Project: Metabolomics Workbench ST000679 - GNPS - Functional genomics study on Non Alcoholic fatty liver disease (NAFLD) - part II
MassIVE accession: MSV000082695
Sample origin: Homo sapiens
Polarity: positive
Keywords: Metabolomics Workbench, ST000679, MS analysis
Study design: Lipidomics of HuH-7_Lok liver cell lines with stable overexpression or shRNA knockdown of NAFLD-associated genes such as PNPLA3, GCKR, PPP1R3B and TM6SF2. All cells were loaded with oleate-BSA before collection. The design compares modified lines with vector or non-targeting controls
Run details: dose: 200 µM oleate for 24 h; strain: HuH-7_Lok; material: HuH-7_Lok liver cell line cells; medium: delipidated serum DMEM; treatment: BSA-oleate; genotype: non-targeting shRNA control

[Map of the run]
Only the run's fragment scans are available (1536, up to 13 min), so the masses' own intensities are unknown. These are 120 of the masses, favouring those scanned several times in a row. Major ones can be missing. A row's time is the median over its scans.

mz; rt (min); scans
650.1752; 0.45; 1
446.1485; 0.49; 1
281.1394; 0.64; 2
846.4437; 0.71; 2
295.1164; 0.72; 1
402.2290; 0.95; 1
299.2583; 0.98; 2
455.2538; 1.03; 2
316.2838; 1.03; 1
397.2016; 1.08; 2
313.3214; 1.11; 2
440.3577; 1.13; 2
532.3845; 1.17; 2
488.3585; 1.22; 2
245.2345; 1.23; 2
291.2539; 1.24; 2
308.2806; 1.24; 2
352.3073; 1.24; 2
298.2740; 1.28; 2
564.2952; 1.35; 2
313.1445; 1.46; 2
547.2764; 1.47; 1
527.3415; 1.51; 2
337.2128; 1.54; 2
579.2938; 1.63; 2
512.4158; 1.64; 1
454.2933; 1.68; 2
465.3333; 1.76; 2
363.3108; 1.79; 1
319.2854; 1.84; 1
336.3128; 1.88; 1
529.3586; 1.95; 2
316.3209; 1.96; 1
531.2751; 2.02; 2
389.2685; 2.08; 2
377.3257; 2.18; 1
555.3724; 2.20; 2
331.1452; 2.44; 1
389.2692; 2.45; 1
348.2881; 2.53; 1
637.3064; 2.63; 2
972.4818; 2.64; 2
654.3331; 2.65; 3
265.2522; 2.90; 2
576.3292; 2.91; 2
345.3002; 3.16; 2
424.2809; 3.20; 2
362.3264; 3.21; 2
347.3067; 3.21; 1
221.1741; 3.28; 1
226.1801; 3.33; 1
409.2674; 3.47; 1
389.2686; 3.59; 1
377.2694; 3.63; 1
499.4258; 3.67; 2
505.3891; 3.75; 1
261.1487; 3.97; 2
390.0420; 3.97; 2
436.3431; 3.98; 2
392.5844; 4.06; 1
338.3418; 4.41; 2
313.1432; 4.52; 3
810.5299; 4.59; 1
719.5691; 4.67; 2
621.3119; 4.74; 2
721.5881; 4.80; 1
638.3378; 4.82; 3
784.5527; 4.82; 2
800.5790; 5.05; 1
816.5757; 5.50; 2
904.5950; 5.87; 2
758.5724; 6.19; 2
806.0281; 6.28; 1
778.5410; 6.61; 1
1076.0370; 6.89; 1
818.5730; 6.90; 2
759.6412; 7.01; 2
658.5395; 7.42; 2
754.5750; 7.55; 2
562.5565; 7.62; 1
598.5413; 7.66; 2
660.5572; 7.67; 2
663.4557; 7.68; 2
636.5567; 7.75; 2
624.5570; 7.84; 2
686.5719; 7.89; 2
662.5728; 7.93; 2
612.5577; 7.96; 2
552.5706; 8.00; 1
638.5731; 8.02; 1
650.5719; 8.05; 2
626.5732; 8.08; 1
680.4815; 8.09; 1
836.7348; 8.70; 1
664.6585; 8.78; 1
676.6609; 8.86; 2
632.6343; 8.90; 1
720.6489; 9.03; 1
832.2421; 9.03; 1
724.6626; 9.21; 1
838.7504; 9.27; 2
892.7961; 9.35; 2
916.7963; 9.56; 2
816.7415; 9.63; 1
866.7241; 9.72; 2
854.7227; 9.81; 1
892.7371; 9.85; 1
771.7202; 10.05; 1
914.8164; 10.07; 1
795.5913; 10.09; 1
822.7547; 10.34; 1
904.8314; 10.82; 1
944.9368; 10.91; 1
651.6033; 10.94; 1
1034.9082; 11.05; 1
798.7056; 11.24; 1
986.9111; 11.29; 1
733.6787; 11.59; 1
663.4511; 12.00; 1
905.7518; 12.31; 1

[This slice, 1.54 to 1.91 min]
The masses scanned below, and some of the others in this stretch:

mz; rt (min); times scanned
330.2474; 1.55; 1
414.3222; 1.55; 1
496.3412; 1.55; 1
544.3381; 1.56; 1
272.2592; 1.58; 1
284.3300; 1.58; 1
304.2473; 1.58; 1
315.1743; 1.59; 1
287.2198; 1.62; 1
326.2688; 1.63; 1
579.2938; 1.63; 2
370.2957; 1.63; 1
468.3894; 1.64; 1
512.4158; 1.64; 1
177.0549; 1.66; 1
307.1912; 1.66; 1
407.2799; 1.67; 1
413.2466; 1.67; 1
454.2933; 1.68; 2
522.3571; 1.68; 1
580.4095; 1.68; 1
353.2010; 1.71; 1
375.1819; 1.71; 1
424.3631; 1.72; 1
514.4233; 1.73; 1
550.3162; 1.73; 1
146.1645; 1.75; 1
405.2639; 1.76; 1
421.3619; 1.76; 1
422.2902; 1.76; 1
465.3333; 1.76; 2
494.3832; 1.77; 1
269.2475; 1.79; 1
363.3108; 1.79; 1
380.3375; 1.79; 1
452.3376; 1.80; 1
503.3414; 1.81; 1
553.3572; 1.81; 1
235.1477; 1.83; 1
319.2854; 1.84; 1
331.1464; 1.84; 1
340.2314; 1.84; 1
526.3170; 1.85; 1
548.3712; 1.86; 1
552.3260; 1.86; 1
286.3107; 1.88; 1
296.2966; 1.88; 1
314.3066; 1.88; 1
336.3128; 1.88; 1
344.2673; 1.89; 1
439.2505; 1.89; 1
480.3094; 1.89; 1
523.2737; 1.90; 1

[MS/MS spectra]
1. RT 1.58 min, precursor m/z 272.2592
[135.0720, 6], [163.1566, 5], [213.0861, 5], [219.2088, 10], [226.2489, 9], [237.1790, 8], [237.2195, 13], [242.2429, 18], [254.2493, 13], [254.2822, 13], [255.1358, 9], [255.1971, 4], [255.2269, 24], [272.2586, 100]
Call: Composition C16H34NO2+; not identified further.

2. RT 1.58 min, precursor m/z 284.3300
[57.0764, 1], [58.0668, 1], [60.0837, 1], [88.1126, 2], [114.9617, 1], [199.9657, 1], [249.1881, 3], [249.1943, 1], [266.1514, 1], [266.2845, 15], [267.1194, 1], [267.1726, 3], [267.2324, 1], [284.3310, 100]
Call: Small ions: 88.1126 C5H14N+. No formula scored well. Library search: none.

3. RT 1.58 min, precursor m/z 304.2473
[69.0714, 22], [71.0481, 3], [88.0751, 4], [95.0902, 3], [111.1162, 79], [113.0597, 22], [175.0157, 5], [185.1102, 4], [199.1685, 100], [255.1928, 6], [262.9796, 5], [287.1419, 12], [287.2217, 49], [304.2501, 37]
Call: Likely 2,2,4-Trimethyl-1,3-pentadienol diisobutyrate, CC(C)C(=O)OCC(C)(C)C(OC(=O)C(C)C)C(C)C (C16H30O4, [M+NH4]+). Confidence 0.86. Class: Carboxylic acids and derivatives.
Possible structures for C16H30O4 [M+NH4]+ (probability):
- 2,2,4-Trimethyl-1,3-pentadienol diisobutyrate, CC(C)C(=O)OCC(C)(C)C(OC(=O)C(C)C)C(C)C: 0.86
- none of these: 0.14
Peaks:
- 111.1162: C8H15+
- 113.0597: C6H9O2+
- 199.1685: C12H23O2+
- 287.2217: C16H31O4+ (NH3 lost)
- 304.2501: precursor

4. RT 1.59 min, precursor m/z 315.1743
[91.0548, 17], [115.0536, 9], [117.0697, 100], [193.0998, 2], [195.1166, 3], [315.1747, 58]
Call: Best ion formula, uncertain: C23H23O+. Confidence 0.78.
Peaks:
- 91.0548: C7H7+
- 115.0536: C9H7+
- 117.0697: C9H9+
- 315.1747: precursor

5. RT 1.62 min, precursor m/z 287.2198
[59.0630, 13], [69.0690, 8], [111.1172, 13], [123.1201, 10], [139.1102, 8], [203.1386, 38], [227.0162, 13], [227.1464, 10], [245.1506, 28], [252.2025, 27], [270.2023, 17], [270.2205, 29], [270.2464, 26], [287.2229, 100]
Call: Comes out with scan 3, and together they fit one molecule, C16H30O4, as [M+NH4]+ there and [M+H]+ here. That would make the ion C16H31O4+.

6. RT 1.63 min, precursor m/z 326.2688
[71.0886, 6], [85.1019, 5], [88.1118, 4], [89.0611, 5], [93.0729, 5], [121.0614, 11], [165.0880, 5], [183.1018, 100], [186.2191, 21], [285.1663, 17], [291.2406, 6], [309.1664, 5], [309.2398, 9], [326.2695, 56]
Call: Candidate ion formulas, none certain: C19H36NO3+, score 0.56. Top candidate: [M+H]+ of C19H35NO3. If C19H36NO3+: assigned ions: 183.1018 C10H15O3+, 88.1118 C5H14N+, 85.1019 C6H13+. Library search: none.

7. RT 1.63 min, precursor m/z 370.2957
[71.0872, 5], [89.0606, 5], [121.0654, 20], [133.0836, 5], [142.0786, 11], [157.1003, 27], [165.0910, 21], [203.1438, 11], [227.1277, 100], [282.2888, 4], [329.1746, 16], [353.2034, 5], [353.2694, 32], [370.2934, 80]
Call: Likely formula C21H36O4 ([M+NH4]+, ion C21H40NO4+). Confidence 0.99.
Possible structures for C21H36O4 [M+NH4]+ (probability):
- CCCCCCC(C)(C)c1ccc(OCCOCCOCCO)cc1: 0.38
- none of these: 0.62
Peaks:
- 121.0654: C8H9O+
- 142.0786: C11H10+•
- 157.1003: C12H13+
- 165.0910: C10H13O2+
- 203.1438: C14H19O+
- 227.1277: C12H19O4+
- 353.2694: C21H37O4+ (NH3 lost)
- 370.2934: precursor

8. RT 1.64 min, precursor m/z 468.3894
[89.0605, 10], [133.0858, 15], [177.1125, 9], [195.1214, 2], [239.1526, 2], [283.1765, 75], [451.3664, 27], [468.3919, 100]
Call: Likely formula C24H50O7 ([M+NH4]+, ion C24H54NO7+). Confidence 0.98. Class: Organooxygen compounds.
Possible structures for C24H50O7 [M+NH4]+ (probability):
- Hexaethylene glycol monododecyl ether, CCCCCCCCCCCCOCCOCCOCCOCCOCCOCCO: 0.45
- CCCCCCCCCCC(C)OCCOCCOCCOCCOCCOCCO (in silico): 0.04
- CCCCCCCC(CCCC)OCCOCCOCCOCCOCCOCCO: 0.03
- none of these: 0.48
Peaks:
- 283.1765: C12H27O7+
- 451.3664: C24H51O7+ (NH3 lost)
- 468.3919: precursor

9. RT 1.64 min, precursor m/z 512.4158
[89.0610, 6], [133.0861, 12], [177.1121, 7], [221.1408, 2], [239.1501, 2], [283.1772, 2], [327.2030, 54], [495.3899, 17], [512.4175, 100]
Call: Likely formula C26H54O8 ([M+NH4]+, ion C26H58NO8+). Confidence 0.97. Class: Organooxygen compounds.
Possible structures for C26H54O8 [M+NH4]+ (probability):
- Dodecylheptaglycol, CCCCCCCCCCCCOCCOCCOCCOCCOCCOCCOCCO: 0.18
- CCCCCCCCCCC(C)OCCOCCOCCOCCOCCOCCOCCO (in silico): 0.07
- CCCCCCCC(CCCC)OCCOCCOCCOCCOCCOCCOCCO: 0.06
- none of these: 0.69
Peaks:
- 133.0861: C6H13O3+
- 177.1121: C8H17O4+
- 283.1772: C12H27O7+
- 327.2030: C14H31O8+
- 495.3899: C26H55O8+ (NH3 lost)
- 512.4175: precursor

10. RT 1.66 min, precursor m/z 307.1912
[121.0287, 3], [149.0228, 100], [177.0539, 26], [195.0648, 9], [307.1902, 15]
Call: Tentatively 2-O-(3-methylbutyl) 1-O-pentyl benzene-1,2-dicarboxylate, CCCCCOC(=O)c1ccccc1C(=O)OCCC(C)C or a related isomer (C18H26O4, [M+H]+). Confidence 0.51. Class: Benzene and substituted derivatives.
Peaks:
- 149.0228: C8H5O3+
- 177.0539: C10H9O3+
- 195.0648: C10H11O4+
- 307.1902: precursor

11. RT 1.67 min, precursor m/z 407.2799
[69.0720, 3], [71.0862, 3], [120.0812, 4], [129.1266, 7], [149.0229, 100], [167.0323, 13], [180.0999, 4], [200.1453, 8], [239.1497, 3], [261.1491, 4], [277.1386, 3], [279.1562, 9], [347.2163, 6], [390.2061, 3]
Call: Likely formula C24H38O5 ([M+H]+, ion C24H39O5+). Confidence 0.92. Class: Benzene and substituted derivatives. A better scan would help confirm this.
Peaks:
- 129.1266: C8H17O+
- 149.0229: C8H5O3+

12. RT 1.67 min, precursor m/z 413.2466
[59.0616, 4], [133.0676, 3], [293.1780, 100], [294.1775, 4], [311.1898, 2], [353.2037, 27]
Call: Candidate ion formulas, none certain: C21H37N2O4S+, score 0.16. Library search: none.

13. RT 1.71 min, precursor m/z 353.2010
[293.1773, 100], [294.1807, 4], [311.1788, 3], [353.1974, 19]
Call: Formula only (level 4): ion C22H26FN2O+; adduct uncertain.
Peaks:
- 293.1773: C20H23NO+•

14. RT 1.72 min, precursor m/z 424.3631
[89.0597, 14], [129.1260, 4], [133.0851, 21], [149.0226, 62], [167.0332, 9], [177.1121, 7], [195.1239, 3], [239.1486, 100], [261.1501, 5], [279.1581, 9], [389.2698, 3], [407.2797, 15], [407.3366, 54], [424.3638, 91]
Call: Tentatively Laureth-5, CCCCCCCCCCCCOCCOCCOCCOCCOCCO or a related isomer (C22H46O6, [M+NH4]+). Confidence 0.67. Class: Organooxygen compounds.
Peaks:
- 239.1486: C10H23O6+
- 407.3366: C22H47O6+ (NH3 lost)
- 424.3638: precursor

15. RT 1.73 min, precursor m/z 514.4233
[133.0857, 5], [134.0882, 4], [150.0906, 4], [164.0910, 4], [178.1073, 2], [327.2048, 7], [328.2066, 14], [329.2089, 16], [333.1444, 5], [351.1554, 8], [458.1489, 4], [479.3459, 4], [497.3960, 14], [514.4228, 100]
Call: Precursor loses NH3 to 497.3960. No formula scored well. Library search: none.

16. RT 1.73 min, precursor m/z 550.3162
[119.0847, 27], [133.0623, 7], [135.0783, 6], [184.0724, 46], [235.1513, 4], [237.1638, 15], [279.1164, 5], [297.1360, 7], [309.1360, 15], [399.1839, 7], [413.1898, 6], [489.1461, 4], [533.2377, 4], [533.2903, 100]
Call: Precursor loses NH3 to 533.2903. No formula scored well. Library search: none.

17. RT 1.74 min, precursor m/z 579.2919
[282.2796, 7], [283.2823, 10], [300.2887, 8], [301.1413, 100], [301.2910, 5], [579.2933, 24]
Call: Best ion formula, uncertain: C32H44NaO8+. A better scan would help confirm this. Confidence 0.84.
Peaks:
- 301.1413: C16H22NaO4+
- 301.2910: C22H37+
- 579.2933: precursor

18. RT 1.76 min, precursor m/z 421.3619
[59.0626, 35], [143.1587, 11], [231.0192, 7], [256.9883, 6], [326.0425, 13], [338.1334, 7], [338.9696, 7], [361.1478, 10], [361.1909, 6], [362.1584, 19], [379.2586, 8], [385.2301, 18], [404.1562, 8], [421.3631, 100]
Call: Best ion formula, uncertain: C22H49N2O5+. This ion alone may not settle the call.

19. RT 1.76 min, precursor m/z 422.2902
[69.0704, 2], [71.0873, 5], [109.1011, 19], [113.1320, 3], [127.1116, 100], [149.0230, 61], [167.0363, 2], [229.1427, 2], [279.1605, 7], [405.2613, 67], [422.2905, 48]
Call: Likely formula C24H36O5 ([M+NH4]+, ion C24H40NO5+). Confidence 0.86. Class: Benzene and substituted derivatives.
Peaks:
- 109.1011: C8H13+
- 127.1116: C8H15O+
- 149.0230: C8H5O3+
- 279.1605: C16H23O4+
- 405.2613: C24H37O5+ (NH3 lost)
- 422.2905: precursor

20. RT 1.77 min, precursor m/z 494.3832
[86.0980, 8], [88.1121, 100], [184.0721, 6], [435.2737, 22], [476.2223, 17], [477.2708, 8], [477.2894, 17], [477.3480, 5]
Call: Small ions: 88.1121 C5H14N+. Candidate ion formulas, none certain: C29H52NO5+, score 0.14. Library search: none.

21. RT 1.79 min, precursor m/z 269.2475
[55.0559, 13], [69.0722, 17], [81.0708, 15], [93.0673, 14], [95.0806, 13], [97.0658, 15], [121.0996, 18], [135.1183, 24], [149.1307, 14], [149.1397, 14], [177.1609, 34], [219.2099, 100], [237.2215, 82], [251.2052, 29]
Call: Precursor loses CH4O to 237.2215. Small ions: 97.0658 C6H9O+, 81.0708 C6H9+. No formula scored well. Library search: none.

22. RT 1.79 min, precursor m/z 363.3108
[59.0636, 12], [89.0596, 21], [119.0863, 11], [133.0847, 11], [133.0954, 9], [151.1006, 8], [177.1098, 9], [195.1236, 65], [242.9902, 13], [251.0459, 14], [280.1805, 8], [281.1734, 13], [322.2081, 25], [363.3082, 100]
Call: Composition C20H43O5+; not identified further. A better scan would help confirm this.

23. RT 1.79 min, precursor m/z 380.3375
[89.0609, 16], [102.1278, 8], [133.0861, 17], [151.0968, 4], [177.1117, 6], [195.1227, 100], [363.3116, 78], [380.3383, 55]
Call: Likely 3,6,9,12-Tetraoxatetracosan-1-ol, CCCCCCCCCCCCOCCOCCOCCOCCO or a close isomer (C20H42O5, [M+NH4]+). Confidence 0.79.
Peaks:
- 151.0968: C6H15O4+
- 195.1227: C8H19O5+
- 363.3116: C20H43O5+ (NH3 lost)
- 380.3383: precursor

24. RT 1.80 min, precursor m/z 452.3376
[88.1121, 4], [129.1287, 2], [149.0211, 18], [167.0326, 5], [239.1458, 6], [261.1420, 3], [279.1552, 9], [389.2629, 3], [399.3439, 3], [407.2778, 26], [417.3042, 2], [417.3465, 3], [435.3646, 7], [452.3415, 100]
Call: Precursor loses C2H7N to 407.2778. Small ions: 88.1121 C5H14N+. No formula scored well. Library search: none.

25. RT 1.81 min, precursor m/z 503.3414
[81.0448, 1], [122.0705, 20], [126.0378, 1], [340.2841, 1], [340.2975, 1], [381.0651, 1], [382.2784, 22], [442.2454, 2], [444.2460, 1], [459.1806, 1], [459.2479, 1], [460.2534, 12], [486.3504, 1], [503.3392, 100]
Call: Likely formula C28H47N4O2S ([M]+, ion C28H47N4O2S+). Confidence 0.84.
Possible structures for C28H47N4O2S [M]+ (probability):
- CCCCCCCCCCCCCCCC(=O)OCCc1sc[n+](Cc2cnc(C)nc2N)c1C (in silico): 0.16
- CCCCCCCCCCCCCCCC(=O)Nc1nc(C)ncc1C[n+]1csc(CCO)c1C (in silico): 0.05
- none of these: 0.79
Peaks:
- 122.0705: C6H8N3+
- 126.0378: C6H8NS+
- 382.2784: C22H40NO2S+
- 503.3392: precursor

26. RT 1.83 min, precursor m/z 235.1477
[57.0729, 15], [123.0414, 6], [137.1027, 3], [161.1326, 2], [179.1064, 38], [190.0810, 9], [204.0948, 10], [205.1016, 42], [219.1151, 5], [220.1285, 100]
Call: Best ion formula, uncertain: C18H19+. May be an in-source fragment.

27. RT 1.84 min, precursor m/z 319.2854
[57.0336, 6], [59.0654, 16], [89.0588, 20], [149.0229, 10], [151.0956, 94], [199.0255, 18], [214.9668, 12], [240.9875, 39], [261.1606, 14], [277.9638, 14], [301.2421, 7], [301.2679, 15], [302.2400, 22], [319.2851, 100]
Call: Best ion formula, uncertain: C18H39O4+. This ion alone may not settle the call.

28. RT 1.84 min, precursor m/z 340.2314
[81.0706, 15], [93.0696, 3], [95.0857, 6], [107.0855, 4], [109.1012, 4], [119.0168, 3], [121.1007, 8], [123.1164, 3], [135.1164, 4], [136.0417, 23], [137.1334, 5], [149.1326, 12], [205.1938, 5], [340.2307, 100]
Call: Likely S-[(2E,6E)-farnesyl]-cysteine methyl ester, COC(=O)C(N)CSCC=C(C)CCC=C(C)CCC=C(C)C (C19H33NO2S, [M+H]+). Confidence 0.75. Class: Prenol lipids.
Possible structures for C19H33NO2S [M+H]+ (probability):
- S-[(2E,6E)-farnesyl]-cysteine methyl ester, COC(=O)C(N)CSCC=C(C)CCC=C(C)CCC=C(C)C: 0.75
- none of these: 0.25
Peaks:
- 81.0706: C6H9+
- 93.0696: C7H9+
- 95.0857: C7H11+
- 107.0855: C8H11+
- 109.1012: C8H13+
- 119.0168: C4H7O2S+
- 121.1007: C9H13+
- 123.1164: C9H15+ from *C=C(C)CCC=C(C)C
- 135.1164: C10H15+
- 136.0417: C4H10NO2S+ from *SCC(N)C(=O)OC
- 137.1334: C10H17+ from *CC=C(C)CCC=C(C)C
- 149.1326: C11H17+
- 205.1938: C15H25+ from *CC=C(C)CCC=C(C)CCC=C(C)C
- 340.2307: precursor

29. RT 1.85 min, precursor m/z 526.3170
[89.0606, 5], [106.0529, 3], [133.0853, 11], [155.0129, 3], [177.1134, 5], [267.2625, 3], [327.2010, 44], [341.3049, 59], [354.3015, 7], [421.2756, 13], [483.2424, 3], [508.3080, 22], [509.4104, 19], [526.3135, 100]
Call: A weak lead: LPS 18:0, C24H48NO9P, [M+H]+.

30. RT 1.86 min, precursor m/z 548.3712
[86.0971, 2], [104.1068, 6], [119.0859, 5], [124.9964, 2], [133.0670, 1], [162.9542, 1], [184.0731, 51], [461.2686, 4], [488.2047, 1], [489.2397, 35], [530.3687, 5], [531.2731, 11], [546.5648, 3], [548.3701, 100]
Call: [M+H]+ of LPC 20:2, C28H54NO7P (rule-based lipid annotation).
Peaks:
- 86.0971: C5H12N+
- 104.1068: C5H14NO+
- 119.0859: C9H11+
- 184.0731: C5H15NO4P+
- 461.2686: C23H42O7P+ (C5H13N lost)
- 548.3701: precursor

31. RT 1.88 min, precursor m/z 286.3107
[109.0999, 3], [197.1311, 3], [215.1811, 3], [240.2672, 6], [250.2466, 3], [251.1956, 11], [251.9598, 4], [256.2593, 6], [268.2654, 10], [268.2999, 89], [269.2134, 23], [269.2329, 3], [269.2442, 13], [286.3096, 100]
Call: Likely formula C18H39NO ([M+H]+, ion C18H40NO+). Confidence 0.92.
Peaks:
- 240.2672: C16H34N+ (C2H6O lost)
- 268.2999: C18H38N+ (H2O lost)
- 286.3096: precursor

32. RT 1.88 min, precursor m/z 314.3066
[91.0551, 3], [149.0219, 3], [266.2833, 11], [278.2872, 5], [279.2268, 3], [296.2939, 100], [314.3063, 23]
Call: Likely formula C19H39NO2 ([M+H]+, ion C19H40NO2+). Confidence 0.96.
Peaks:
- 266.2833: C18H36N+ (CH4O2 lost)
- 296.2939: C19H38NO+ (H2O lost)
- 314.3063: precursor

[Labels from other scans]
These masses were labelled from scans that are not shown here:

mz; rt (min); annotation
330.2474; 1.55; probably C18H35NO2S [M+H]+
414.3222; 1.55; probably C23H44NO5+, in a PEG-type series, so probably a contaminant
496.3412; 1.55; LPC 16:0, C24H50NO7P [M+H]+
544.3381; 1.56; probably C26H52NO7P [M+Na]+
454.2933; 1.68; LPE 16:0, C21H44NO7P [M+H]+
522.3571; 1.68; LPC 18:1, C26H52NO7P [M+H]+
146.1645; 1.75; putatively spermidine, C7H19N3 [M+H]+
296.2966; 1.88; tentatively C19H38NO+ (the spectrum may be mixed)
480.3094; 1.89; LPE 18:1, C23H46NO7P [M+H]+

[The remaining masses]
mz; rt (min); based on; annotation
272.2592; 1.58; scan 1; probably C16H34NO2+
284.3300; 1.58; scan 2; unassigned
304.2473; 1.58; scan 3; likely 2,2,4-Trimethyl-1,3-pentadienol diisobutyrate, C16H30O4 [M+NH4]+, usually a lab contaminant
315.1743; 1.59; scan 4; tentatively C23H23O+
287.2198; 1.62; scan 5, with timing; probably [M+H]+ of the molecule that gives 304.2473 (C16H30O4), usually a lab contaminant
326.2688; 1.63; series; likely a PEG-type polymer or detergent, one of a series with steps of C2H4O
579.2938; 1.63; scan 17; tentatively C32H44NaO8+
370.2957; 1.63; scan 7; probably C21H36O4 [M+NH4]+, in a PEG-type series, so probably a contaminant
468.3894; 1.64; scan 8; probably C24H50O7 [M+NH4]+, in a PEG-type series, so probably a contaminant
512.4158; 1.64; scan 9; probably C26H54O8 [M+NH4]+, in a PEG-type series, so probably a contaminant
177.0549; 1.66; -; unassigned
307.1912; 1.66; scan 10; tentatively 2-O-(3-methylbutyl) 1-O-pentyl benzene-1,2-dicarboxylate or an isomer, C18H26O4 [M+H]+, usually a lab contaminant
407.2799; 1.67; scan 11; probably C24H38O5 [M+H]+
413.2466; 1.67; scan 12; unassigned
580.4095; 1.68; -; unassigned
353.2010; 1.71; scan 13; C22H26FN2O+
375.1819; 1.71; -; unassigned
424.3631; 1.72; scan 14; tentatively Laureth-5 or an isomer, C22H46O6 [M+NH4]+, usually a lab contaminant
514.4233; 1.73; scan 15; unassigned
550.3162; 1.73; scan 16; unassigned
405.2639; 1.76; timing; probably [M+H]+ of the molecule that gives 422.2902 (C24H36O5)
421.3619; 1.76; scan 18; tentatively C22H49N2O5+
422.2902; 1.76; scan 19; probably C24H36O5 [M+NH4]+
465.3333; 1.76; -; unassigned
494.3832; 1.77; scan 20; unassigned
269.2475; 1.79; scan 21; unassigned
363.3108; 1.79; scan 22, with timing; probably [M+H]+ of the molecule that gives 380.3375 (likely 3,6,9,12-Tetraoxatetracosan-1-ol or an isomer), usually a lab contaminant
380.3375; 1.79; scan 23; likely 3,6,9,12-Tetraoxatetracosan-1-ol or an isomer, C20H42O5 [M+NH4]+, usually a lab contaminant
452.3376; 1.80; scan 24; unassigned
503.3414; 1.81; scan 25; probably C28H47N4O2S [M]+
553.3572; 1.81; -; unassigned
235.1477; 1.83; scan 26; tentatively C18H19+
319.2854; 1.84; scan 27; tentatively C18H39O4+
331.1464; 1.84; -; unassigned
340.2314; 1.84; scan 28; likely S-[(2E,6E)-farnesyl]-cysteine methyl ester, C19H33NO2S [M+H]+
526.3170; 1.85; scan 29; tentatively LPS 18:0, C24H48NO9P [M+H]+
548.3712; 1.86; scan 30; LPC 20:2, C28H54NO7P [M+H]+
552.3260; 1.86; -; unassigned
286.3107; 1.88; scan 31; probably C18H39NO [M+H]+
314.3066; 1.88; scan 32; probably C19H39NO2 [M+H]+
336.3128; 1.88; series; likely a PEG-type polymer or detergent, one of a series with steps of C2H4O
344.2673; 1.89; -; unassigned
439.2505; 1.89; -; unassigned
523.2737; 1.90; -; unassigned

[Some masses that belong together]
- At 1.58 min, 2 masses probably come from one molecule, likely 2,2,4-Trimethyl-1,3-pentadienol diisobutyrate (C16H30O4), usually a lab contaminant: 304.2473 [M+NH4]+ and 287.2198 [M+H]+.
- At 1.76 min, 2 masses probably come from one molecule, C24H36O5: 422.2902 [M+NH4]+ and 405.2639 [M+H]+.
- At 1.79 min, 2 masses probably come from one molecule, likely 3,6,9,12-Tetraoxatetracosan-1-ol or an isomer (C20H42O5), usually a lab contaminant: 380.3375 [M+NH4]+ and 363.3108 [M+H]+.